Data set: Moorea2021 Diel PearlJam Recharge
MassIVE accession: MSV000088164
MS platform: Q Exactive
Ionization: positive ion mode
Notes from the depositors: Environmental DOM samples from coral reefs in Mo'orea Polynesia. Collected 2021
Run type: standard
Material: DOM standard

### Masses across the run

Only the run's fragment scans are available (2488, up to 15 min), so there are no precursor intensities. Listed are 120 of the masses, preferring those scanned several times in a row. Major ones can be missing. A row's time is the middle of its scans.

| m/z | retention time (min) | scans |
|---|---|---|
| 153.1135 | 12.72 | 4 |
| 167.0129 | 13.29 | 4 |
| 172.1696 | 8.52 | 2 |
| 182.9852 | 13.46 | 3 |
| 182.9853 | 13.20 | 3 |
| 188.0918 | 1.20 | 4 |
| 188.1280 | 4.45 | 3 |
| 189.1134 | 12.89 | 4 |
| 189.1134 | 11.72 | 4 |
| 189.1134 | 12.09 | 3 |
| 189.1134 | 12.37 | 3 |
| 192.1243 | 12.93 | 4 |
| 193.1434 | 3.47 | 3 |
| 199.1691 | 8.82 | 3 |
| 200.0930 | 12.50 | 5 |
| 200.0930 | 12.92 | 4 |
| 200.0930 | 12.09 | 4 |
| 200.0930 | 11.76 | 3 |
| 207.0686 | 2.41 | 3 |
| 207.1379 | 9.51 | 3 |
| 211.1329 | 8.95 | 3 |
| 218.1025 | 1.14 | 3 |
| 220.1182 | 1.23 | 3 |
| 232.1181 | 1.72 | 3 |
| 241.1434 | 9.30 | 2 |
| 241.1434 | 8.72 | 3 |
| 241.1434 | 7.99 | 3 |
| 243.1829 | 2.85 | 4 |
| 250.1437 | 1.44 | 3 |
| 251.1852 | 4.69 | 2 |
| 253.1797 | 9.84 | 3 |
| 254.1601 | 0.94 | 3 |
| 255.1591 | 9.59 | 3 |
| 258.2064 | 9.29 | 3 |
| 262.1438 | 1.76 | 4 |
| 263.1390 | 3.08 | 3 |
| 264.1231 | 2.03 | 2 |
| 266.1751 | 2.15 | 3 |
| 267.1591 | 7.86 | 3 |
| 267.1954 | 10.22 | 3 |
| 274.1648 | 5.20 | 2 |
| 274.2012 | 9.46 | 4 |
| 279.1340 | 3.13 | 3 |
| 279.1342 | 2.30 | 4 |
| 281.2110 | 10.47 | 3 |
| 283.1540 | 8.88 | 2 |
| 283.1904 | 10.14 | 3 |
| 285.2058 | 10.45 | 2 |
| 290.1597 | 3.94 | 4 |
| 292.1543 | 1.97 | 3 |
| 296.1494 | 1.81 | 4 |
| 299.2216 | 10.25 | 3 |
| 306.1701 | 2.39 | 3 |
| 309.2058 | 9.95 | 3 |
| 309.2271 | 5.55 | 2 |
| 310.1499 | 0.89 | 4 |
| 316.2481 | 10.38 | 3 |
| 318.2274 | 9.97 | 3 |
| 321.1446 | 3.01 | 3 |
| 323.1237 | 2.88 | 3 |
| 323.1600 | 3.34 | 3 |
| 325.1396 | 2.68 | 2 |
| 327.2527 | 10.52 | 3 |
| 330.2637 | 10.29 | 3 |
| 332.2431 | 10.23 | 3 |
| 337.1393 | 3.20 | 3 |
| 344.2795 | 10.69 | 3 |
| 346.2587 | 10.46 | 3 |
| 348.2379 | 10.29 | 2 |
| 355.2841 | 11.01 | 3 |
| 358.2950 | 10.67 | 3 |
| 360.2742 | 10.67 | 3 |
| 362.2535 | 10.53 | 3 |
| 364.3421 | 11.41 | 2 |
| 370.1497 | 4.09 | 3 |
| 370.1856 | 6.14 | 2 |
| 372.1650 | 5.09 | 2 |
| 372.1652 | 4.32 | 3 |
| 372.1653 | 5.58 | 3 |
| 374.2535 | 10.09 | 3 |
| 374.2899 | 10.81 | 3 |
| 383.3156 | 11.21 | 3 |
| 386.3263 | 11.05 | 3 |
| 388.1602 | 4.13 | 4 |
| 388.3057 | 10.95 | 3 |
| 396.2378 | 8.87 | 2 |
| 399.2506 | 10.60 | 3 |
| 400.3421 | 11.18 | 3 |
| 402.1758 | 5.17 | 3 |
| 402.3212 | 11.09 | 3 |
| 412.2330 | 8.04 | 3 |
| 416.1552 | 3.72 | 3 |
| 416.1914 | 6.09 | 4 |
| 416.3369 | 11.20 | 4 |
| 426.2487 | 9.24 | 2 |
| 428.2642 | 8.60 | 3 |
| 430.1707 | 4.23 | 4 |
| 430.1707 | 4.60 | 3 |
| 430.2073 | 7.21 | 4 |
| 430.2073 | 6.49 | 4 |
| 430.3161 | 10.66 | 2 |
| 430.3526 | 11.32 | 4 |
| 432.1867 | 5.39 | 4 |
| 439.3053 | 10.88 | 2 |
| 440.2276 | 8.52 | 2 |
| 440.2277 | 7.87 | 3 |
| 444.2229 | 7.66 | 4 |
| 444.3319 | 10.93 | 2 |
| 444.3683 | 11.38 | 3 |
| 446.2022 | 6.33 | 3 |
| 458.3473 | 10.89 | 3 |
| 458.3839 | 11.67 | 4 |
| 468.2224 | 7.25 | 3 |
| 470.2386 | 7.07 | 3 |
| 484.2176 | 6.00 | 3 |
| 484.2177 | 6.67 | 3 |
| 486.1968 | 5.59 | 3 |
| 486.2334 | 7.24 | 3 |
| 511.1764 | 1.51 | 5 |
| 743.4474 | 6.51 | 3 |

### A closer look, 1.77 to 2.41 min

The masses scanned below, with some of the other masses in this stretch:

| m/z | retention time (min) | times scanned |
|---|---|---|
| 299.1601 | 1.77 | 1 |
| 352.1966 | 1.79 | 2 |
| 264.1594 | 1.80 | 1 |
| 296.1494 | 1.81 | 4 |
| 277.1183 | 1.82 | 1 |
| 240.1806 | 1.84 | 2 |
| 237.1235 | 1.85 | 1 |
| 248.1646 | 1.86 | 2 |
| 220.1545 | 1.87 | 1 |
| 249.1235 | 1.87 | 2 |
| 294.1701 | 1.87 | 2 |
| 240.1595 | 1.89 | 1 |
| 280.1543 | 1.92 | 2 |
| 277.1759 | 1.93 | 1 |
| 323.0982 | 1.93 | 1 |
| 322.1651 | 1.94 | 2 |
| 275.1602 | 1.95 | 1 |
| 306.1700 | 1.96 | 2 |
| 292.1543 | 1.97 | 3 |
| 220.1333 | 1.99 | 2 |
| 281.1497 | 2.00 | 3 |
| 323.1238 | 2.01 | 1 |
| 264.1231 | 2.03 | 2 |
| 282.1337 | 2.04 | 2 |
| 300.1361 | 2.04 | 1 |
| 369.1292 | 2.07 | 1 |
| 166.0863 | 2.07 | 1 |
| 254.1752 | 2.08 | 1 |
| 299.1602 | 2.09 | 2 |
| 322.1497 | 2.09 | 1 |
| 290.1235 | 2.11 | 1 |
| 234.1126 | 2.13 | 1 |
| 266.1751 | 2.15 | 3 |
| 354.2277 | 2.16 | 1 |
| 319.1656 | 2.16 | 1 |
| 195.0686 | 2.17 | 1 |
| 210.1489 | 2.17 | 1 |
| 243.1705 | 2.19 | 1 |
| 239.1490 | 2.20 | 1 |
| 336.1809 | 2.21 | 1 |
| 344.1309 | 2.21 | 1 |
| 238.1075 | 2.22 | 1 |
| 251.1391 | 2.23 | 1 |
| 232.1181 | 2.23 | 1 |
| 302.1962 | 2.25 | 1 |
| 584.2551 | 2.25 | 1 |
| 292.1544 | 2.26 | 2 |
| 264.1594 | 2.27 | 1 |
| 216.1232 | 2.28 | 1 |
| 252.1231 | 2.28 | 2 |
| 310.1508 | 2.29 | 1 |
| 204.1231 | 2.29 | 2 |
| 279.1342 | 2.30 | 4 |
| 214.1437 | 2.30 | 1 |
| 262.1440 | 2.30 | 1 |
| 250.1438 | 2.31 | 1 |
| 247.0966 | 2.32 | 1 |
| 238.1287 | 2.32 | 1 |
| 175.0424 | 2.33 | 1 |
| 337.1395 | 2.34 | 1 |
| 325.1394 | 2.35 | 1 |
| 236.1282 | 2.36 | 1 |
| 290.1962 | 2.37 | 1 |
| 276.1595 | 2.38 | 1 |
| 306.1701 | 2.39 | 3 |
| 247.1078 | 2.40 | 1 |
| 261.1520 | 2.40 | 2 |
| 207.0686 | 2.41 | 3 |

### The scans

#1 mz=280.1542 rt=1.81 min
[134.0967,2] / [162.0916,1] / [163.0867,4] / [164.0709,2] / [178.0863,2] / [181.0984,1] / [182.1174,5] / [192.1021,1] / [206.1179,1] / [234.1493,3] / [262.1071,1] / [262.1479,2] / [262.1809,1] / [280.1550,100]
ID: Assigned ions: 234.1493 C14H20NO2+, 182.1174 C10H16NO2+, 178.0863 C10H12NO2+, 134.0967 C9H12N+. Ion formula C15H22NO4+; adduct and structure open.

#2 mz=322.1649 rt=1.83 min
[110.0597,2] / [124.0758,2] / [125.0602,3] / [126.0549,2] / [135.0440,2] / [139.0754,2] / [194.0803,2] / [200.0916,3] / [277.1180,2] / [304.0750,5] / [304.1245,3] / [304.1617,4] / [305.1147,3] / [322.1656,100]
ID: Ion formula probably C17H24NO5+. This spectrum alone may not be enough to confirm it.

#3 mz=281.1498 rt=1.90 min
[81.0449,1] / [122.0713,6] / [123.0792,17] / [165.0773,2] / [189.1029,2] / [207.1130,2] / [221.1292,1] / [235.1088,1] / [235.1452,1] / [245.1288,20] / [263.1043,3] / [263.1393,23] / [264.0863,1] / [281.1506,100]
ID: Fragments: 263.1393 C14H19N2O3+, 245.1288 C14H17N2O2+. Ion formula C14H21N2O4+; adduct and structure open.

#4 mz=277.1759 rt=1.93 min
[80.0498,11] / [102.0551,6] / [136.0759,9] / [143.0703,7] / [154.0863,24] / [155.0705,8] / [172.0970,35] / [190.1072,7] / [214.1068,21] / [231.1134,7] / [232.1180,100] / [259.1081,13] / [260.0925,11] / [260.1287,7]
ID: Precursor loses C2H7N to 232.1180. By mass alone: 172.0970 C8H14NO3+, 155.0705 C8H11O3+, 143.0703 C7H11O3+, 102.0551 C4H8NO2+. Candidate ion formulas, none certain: C12H25N2O5+, score 0.23.

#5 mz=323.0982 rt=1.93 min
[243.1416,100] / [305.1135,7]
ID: Precursor loses SO3 to 243.1416. Candidate ion formulas, none certain: C13H23O5S2+, score 0.41.

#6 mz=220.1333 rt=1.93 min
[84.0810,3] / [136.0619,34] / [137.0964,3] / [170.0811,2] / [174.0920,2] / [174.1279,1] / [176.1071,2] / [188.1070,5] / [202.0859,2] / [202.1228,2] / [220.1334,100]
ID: Precursor loses CH4O to 188.1070. Fragment formulas: 188.1070 C12H14NO+, 137.0964 C9H13O+. Ion formula probably C13H18NO2+.

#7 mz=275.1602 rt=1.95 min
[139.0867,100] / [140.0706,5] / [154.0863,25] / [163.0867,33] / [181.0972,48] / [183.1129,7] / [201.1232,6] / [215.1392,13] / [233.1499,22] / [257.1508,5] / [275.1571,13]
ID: Assigned product ions: 181.0972 C9H13N2O2+, 163.0867 C9H11N2O+, 154.0863 C8H12NO2+, 139.0867 C7H11N2O+. Ion formula C12H23N2O5+; adduct and structure open.

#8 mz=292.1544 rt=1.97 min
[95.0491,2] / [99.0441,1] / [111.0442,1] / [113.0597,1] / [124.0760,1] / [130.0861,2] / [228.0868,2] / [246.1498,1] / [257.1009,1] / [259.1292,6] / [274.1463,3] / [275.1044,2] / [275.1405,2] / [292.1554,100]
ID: Precursor loses CH2O2 to 246.1498. Fragment formulas: 130.0861 C6H12NO2+, 95.0491 C6H7O+. Ion formula probably C16H22NO4+.

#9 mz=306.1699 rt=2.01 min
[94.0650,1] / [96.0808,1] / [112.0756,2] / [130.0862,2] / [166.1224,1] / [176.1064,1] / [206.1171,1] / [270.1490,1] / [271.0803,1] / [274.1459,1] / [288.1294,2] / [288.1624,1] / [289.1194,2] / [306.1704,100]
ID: Precursor loses 2 H2O to 270.1490. Fragment formulas: 130.0862 C6H12NO2+, 112.0756 C6H10NO+. Ion formula probably C17H24NO4+.

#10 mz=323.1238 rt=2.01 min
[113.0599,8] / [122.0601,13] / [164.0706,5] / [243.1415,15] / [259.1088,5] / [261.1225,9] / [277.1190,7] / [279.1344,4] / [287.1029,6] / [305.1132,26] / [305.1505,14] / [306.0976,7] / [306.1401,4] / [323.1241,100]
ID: Precursor loses NH3 to 306.0976, H2O to 305.1132, 2 H2O to 287.1029, CH2O2 to 277.1190. Fragments: 305.1132 C15H17N2O5+, 261.1225 C14H17N2O3+, 122.0601 C7H8NO+, 113.0599 C6H9O2+. Ion formula probably C15H19N2O6+.

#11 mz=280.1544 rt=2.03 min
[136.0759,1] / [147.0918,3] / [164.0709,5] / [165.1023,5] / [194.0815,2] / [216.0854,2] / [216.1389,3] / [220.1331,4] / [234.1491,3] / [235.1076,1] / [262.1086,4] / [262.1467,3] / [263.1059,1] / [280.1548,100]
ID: Precursor loses CH2O2 to 234.1491, C2H4O2 to 220.1331, CH2O2 + H2O to 216.1389. Assigned ions: 234.1491 C14H20NO2+, 220.1331 C13H18NO2+, 216.1389 C14H18NO+, 194.0815 C10H12NO3+, 164.0709 C9H10NO2+, 136.0759 C8H10NO+. Ion formula probably C15H22NO4+.

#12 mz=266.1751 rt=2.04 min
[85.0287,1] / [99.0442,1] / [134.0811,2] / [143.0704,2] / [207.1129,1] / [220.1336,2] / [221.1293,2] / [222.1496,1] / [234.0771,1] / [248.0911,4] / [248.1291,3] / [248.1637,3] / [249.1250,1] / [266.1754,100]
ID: Precursor loses H2O to 248.1637, C2H6O to 220.1336. Ion formula probably C15H24NO3+.

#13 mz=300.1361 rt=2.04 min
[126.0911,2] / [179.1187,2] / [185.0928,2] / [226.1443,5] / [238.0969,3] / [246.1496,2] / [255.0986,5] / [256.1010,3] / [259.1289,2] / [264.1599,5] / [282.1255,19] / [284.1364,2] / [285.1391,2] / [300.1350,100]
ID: Precursor loses H2O to 282.1255, HCl to 264.1599. By mass alone: 126.0911 C7H12NO+. Candidate ion formulas, none certain: C15H23ClNO3+, score 0.29; C14H23NO4P+, score 0.18.

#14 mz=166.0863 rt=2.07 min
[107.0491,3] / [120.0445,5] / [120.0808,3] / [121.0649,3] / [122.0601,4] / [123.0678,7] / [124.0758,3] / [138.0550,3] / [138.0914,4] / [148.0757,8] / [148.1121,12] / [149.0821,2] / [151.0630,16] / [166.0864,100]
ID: Peaks explained: 148.0757 C9H10NO+, 138.0914 C8H12NO+, 122.0601 C7H8NO+, 120.0445 C7H6NO+. Ion formula C9H12NO2+; adduct and structure open.

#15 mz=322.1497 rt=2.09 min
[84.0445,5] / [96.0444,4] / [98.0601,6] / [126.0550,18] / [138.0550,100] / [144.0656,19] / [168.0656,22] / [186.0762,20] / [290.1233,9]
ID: Assigned product ions: 186.0762 C8H12NO4+, 168.0656 C8H10NO3+, 144.0656 C6H10NO3+, 138.0550 C7H8NO2+. C13H24NO8+; most likely C13H23NO8 as [M+H]+. No structure assigned.

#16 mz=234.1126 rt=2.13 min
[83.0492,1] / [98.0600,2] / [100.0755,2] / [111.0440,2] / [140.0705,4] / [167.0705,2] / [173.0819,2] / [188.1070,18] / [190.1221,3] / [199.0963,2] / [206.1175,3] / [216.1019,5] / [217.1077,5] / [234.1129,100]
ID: Fragments: 216.1019 C13H14NO2+, 206.1175 C12H16NO2+, 190.1221 C12H16NO+, 188.1070 C12H14NO+, 140.0705 C7H10NO2+, 111.0440 C6H7O2+. Ion formula probably C13H16NO3+.

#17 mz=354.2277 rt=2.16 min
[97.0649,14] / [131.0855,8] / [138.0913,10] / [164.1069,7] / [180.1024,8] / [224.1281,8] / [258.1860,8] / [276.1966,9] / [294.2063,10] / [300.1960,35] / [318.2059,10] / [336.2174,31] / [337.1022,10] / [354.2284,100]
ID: Fragment formulas: 336.2174 C19H30NO4+, 300.1960 C19H26NO2+, 97.0649 C6H9O+. Ion formula C19H32NO5+; adduct and structure open.

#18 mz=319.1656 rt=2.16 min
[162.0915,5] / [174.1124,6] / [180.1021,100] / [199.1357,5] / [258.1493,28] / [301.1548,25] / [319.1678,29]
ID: Peaks explained: 301.1548 C17H21N2O3+, 258.1493 C16H20NO2+, 180.1021 C10H14NO2+. C17H23N2O4+; most likely C17H22N2O4 as [M+H]+. No structure assigned. Likely class: Pyrroles.
Ranked candidates for C17H22N2O4 [M+H]+: Cc1c(C(=O)O)[nH]c(C(C)(C)c2[nH]c(C(=O)O)c(C)c2C)c1C: 0.15; not listed: 0.85

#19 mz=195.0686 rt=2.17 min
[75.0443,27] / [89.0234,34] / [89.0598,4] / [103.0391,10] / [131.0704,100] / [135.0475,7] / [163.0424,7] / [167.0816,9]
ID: Fragments: 131.0704 C6H11O3+, 89.0234 C3H5O3+. C7H15O4S+; most likely C7H14O4S as [M+H]+. No structure assigned.

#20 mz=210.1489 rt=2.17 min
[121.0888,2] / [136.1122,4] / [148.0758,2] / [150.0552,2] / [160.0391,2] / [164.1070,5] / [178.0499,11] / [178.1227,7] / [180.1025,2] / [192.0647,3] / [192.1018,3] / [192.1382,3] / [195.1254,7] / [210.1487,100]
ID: Precursor loses H2O to 192.1382, CH4O to 178.1227, C2H6O to 164.1070. Fragment formulas: 192.1382 C12H18NO+, 178.1227 C11H16NO+, 164.1070 C10H14NO+, 136.1122 C9H14N+. Ion formula C12H20NO2+; adduct and structure open.

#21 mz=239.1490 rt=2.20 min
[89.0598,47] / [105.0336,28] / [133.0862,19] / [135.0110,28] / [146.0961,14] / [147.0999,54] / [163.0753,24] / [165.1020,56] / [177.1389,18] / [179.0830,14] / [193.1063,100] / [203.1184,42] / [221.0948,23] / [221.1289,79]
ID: Precursor loses C2H6O to 193.1063. By mass alone: 165.1020 C9H13N2O+, 133.0862 C6H13O3+, 89.0598 C4H9O2+. Often a marker: 133.0862 (polyethylene glycol unit), 89.0598 (polyethylene glycol unit); isomers are possible.

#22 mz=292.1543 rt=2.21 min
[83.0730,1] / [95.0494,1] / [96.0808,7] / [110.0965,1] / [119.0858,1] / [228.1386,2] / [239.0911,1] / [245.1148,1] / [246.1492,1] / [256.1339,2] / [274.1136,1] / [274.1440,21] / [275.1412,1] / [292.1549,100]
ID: Assigned product ions: 274.1440 C16H20NO3+, 256.1339 C16H18NO2+, 228.1386 C15H18NO+, 96.0808 C6H10N+. C16H22NO4+; most likely C16H21NO4 as [M+H]+. No structure assigned.
Ranked candidates for C16H21NO4 [M+H]+: O=C1CC2CC3C(=O)C4(O)N5CCCC13C4(C2)C(O)CC5: 0.18; O=C1C=C2C(O)(CCCN3CCC4=CCC(O)CC423)CO1: 0.12; not listed: 0.70

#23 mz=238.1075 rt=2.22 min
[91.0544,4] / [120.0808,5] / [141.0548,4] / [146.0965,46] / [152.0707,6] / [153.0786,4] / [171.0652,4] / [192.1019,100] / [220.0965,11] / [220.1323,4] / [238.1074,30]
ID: Fragments: 220.0965 C12H14NO3+, 192.1019 C11H14NO2+, 152.0707 C8H10NO2+, 146.0965 C10H12N+, 120.0808 C8H10N+, 91.0544 C7H7+. C12H16NO4+; most likely C12H15NO4 as [M+H]+. No structure assigned. Likely class: Carboxylic acids and derivatives.

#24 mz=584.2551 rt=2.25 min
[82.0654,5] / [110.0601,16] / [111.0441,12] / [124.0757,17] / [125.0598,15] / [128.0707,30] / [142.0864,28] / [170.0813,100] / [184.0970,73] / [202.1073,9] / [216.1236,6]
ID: Peaks explained: 184.0970 C9H14NO3+, 170.0813 C8H12NO3+. Ion formula C24H42NO15+; adduct and structure open.

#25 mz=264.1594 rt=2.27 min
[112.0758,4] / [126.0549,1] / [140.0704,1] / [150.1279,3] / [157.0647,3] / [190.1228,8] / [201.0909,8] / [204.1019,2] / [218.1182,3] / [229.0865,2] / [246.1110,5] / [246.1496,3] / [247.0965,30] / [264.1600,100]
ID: Precursor loses C2H6O to 218.1182. Assigned product ions: 201.0909 C13H13O2+, 190.1228 C12H16NO+. C15H22NO3+; most likely C15H21NO3 as [M+H]+. No structure assigned.

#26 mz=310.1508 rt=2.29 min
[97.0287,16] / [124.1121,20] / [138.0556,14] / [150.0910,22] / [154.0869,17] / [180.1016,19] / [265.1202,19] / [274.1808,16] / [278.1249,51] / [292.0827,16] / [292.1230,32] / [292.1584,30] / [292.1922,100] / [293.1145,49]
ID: Precursor loses CH4O to 278.1249. By mass alone: 150.0910 C9H12NO+, 124.1121 C8H14N+, 97.0287 C5H5O2+.

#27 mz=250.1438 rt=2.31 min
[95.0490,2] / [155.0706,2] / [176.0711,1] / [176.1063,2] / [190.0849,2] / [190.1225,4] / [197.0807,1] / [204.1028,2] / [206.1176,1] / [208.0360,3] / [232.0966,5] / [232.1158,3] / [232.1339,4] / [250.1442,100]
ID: Precursor loses H2O to 232.1339, C2H6O to 204.1028, C2H4O2 to 190.1225. Fragments: 232.1339 C14H18NO2+, 190.1225 C12H16NO+, 176.1063 C11H14NO+. Ion formula C14H20NO3+; adduct and structure open.

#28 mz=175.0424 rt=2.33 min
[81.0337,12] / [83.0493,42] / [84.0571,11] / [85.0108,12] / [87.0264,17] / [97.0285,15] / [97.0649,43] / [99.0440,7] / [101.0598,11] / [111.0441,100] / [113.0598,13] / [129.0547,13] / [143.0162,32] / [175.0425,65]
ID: Precursor loses CH4O to 143.0162. Fragment formulas: 143.0162 C6H7O2S+, 111.0441 C6H7O2+, 97.0649 C6H9O+, 83.0493 C5H7O+. Ion formula probably C7H11O3S+.

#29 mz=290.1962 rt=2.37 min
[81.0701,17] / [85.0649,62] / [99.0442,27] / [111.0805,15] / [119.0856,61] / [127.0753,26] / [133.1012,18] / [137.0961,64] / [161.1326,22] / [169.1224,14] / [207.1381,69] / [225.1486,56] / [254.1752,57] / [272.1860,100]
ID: Assigned ions: 272.1860 C14H26NO4+, 207.1381 C13H19O2+, 137.0961 C9H13O+, 85.0649 C5H9O+. Ion formula C14H28NO5+; adduct and structure open.

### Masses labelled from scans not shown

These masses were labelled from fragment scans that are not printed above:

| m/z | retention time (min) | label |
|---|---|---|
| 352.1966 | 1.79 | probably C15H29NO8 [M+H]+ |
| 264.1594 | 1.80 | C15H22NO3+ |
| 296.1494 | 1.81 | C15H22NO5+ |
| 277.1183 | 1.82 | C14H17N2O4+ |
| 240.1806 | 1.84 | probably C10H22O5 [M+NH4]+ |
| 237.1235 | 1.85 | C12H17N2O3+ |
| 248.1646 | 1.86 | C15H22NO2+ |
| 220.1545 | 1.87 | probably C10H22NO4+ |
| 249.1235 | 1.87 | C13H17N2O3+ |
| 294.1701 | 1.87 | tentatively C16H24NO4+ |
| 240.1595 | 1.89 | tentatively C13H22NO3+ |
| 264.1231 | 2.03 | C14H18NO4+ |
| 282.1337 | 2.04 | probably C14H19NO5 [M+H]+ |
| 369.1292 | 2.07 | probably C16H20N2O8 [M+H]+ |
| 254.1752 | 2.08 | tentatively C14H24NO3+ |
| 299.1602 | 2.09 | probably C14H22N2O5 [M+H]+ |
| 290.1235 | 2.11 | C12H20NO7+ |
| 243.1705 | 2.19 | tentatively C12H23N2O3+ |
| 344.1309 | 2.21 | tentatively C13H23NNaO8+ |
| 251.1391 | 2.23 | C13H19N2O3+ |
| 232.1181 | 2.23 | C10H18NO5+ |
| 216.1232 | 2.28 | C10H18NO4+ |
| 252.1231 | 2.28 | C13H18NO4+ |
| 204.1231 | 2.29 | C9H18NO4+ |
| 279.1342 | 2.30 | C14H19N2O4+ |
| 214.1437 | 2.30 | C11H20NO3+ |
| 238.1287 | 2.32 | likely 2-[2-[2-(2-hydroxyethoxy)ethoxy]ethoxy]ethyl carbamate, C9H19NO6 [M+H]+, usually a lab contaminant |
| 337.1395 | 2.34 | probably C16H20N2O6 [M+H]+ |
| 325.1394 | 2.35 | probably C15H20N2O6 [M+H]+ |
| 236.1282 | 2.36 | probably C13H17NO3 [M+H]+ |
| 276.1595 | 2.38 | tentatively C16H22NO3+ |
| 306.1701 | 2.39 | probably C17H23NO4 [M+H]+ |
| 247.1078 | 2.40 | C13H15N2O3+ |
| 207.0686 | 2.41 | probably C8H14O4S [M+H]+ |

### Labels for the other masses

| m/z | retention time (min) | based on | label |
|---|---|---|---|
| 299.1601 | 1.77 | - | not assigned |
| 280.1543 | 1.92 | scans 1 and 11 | C15H22NO4+ |
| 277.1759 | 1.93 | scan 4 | not assigned |
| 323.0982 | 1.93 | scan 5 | not assigned |
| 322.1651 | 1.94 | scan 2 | tentatively C17H24NO5+ |
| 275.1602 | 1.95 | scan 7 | C12H23N2O5+ |
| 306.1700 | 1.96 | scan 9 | tentatively C17H24NO4+ |
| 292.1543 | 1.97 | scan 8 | tentatively C16H22NO4+ |
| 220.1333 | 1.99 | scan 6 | tentatively C13H18NO2+ |
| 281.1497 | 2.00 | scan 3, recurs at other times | C14H21N2O4+ (perhaps background, or a peak's tail) |
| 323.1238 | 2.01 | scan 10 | tentatively C15H19N2O6+ |
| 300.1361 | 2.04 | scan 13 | not assigned |
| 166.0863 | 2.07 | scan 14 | C9H12NO2+ |
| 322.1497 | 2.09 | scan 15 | probably C13H23NO8 [M+H]+ |
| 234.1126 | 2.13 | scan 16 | tentatively C13H16NO3+ |
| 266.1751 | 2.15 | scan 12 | tentatively C15H24NO3+ |
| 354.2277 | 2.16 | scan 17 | C19H32NO5+ |
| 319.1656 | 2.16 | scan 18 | probably C17H22N2O4 [M+H]+ |
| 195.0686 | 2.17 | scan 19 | probably C7H14O4S [M+H]+ |
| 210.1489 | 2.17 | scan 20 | C12H20NO2+ |
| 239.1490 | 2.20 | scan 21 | not assigned |
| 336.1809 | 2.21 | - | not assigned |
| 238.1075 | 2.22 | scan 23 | probably C12H15NO4 [M+H]+ |
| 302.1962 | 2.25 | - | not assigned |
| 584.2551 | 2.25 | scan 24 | C24H42NO15+ |
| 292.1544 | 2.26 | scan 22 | probably C16H21NO4 [M+H]+ |
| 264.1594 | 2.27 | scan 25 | probably C15H21NO3 [M+H]+ |
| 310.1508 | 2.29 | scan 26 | not assigned |
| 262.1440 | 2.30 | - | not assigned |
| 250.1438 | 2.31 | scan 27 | C14H20NO3+ |
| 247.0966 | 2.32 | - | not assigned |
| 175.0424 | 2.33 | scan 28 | tentatively C7H11O3S+ |
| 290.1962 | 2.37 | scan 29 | C14H28NO5+ |
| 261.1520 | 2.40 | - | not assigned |